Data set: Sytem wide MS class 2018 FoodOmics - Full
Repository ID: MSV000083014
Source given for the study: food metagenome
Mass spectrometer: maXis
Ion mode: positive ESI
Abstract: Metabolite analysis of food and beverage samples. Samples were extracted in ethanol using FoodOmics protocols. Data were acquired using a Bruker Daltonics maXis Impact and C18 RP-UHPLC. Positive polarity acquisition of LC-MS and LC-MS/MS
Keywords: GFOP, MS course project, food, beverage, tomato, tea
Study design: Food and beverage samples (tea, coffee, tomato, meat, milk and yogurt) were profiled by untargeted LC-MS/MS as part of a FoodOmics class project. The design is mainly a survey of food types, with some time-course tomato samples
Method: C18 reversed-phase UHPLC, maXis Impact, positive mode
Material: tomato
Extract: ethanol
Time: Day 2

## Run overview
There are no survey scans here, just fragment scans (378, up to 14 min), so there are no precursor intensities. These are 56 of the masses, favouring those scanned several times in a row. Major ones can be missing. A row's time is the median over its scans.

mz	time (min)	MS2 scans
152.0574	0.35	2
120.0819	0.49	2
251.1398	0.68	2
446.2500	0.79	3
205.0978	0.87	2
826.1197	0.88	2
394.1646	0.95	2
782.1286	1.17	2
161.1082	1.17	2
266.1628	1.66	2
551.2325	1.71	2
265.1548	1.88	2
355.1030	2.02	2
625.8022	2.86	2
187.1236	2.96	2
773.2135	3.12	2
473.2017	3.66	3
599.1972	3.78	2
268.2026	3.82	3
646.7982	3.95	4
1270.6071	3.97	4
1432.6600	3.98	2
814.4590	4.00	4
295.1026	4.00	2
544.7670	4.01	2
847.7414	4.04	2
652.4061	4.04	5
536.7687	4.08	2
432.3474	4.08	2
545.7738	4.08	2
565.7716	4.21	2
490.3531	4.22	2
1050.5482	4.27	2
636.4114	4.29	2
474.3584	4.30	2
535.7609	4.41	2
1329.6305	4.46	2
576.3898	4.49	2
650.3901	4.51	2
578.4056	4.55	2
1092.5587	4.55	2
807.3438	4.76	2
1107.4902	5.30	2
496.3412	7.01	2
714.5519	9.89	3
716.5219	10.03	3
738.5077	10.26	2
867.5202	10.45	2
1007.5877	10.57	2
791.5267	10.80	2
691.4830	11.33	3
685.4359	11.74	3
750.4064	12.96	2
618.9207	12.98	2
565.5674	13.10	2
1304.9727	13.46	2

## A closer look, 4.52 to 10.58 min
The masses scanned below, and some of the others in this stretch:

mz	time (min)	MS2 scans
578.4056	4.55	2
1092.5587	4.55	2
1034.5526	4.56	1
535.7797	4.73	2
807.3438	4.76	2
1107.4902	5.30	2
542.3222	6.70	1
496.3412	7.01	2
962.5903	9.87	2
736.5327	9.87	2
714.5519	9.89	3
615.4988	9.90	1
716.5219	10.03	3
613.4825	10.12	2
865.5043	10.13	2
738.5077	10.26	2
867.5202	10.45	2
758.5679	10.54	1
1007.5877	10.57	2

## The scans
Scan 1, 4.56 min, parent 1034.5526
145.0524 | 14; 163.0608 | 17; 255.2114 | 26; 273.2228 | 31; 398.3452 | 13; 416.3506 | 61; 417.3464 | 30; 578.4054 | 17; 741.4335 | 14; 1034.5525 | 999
Tomatine, CC1CCC2(NC1)OC1CC3C4CCC5CC(OC6OC(CO)C(OC7OC(CO)C(O)C(OC8OCC(O)C(O)C8O)C7OC7OC(CO)C(O)C(O)C7O)C(O)C6O)CCC5(C)C4CCC3(C)C1C2C or a close isomer (C50H83NO21, [M+H]+). Confidence 0.94. Class: Steroids and steroid derivatives.
Annotated peaks:
  145.0524 C9H7NO+•
  163.0608 C6H11O5+
  255.2114 C19H27+
  273.2228 C19H29O+
  398.3452 C27H44NO+
  1034.5525 precursor
Structure candidates for C50H83NO21 [M+H]+, most likely first:
  Tomatine, CC1CCC2(NC1)OC1CC3C4CCC5CC(OC6OC(CO)C(OC7OC(CO)C(O)C(OC8OCC(O)C(O)C8O)C7OC7OC(CO)C(O)C(O)C7O)C(O)C6O)CCC5(C)C4CCC3(C)C1C2C (40%)
  CC1CCC2(NC1)OC1CC3C4CCC5CC(OC6OC(CO)C(OC7OC(CO)C(OC8OCC(O)C(O)C8O)C(O)C7OC7OC(CO)C(O)C(O)C7O)C(O)C6O)CCC5(C)C4CCC3(C)C1C2C (19%)
  other (41%)

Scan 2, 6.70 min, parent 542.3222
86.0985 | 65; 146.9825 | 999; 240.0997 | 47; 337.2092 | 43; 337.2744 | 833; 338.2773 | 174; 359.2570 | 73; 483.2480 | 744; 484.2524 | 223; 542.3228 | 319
C26H50NNaO7P+; most likely C26H50NO7P as [M+Na]+. No structure assigned. Confidence 0.94. Class: Glycerophospholipids.
Annotated peaks:
  146.9825 C2H5NaO4P+
  359.2570 C21H36NaO3+ (loss of C5H14NO4P)
  542.3228 precursor

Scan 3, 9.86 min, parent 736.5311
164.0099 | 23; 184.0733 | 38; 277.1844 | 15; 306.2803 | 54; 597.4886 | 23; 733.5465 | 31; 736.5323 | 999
ether phosphatidylcholine; PC O-34:6; C42H74NO7P; [M+H]+.
Annotated peaks:
  277.1844 C20H23N+•
  306.2803 C20H36NO+
  736.5323 precursor

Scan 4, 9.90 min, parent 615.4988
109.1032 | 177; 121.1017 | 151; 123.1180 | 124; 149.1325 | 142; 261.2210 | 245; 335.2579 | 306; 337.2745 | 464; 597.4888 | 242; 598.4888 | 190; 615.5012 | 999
Ion formula probably C39H67O5+.
Annotated peaks:
  121.1017 C9H13+
  123.1180 C9H15+
  149.1325 C11H17+
  337.2745 C21H37O3+
  597.4888 C39H65O4+ (loss of H2O)
  615.5012 precursor

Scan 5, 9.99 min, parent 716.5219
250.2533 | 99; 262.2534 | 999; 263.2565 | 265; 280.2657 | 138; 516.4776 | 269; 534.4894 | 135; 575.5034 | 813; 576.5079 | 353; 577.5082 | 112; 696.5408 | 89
[M+H]+ of PE 34:2, C39H74NO8P (rule-based lipid annotation).
Annotated peaks:
  250.2533 C17H32N+
  262.2534 C18H32N+
  280.2657 C18H34NO+
  534.4894 C34H64NO3+ (loss of C5H11O5P)
  575.5034 C37H67O4+ (loss of C2H8NO4P)

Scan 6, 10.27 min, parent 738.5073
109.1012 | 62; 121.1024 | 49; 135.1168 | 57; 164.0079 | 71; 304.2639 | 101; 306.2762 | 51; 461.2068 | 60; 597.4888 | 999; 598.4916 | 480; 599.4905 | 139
Lipid: PE 36:5 (C41H72NO8P, [M+H]+).
Annotated peaks:
  109.1012 C8H13+
  121.1024 C9H13+
  135.1168 C10H15+
  304.2639 C20H34NO+

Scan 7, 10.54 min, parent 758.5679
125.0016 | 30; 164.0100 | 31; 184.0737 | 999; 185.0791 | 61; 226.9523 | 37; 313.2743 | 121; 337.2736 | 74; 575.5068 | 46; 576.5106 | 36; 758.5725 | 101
PC 34:2, C42H80NO8P, [M+H]+; phosphatidylcholine by its class-specific fragments.
Annotated peaks:
  184.0737 C5H15NO4P+
  313.2743 C19H37O3+
  575.5068 C37H67O4+ (loss of C5H14NO4P)
  758.5725 precursor

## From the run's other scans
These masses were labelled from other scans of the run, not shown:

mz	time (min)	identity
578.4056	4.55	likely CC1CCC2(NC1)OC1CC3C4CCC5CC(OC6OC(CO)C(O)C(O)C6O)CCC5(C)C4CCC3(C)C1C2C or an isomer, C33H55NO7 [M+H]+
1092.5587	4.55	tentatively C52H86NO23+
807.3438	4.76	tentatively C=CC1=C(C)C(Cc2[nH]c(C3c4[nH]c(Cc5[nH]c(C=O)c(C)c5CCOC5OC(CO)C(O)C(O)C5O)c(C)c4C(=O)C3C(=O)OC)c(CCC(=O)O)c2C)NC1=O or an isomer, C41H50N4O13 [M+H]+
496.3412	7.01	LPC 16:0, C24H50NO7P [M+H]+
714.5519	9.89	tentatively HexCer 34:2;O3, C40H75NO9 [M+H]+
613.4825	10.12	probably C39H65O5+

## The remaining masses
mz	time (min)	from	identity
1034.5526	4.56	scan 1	Tomatine or an isomer, C50H83NO21 [M+H]+
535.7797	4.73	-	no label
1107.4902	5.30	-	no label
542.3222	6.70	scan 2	probably C26H50NO7P [M+Na]+
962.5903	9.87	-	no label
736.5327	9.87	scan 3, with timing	PC O-34:6, C42H74NO7P [M+H]+, though it may just be [M+Na]+ of the molecule that gives 714.5519 (tentatively HexCer 34:2;O3)
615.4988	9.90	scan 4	tentatively C39H67O5+
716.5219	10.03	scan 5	PE 34:2, C39H74NO8P [M+H]+
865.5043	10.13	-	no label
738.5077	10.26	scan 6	PE 36:5, C41H72NO8P [M+H]+
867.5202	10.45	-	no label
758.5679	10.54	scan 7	PC 34:2, C42H80NO8P [M+H]+
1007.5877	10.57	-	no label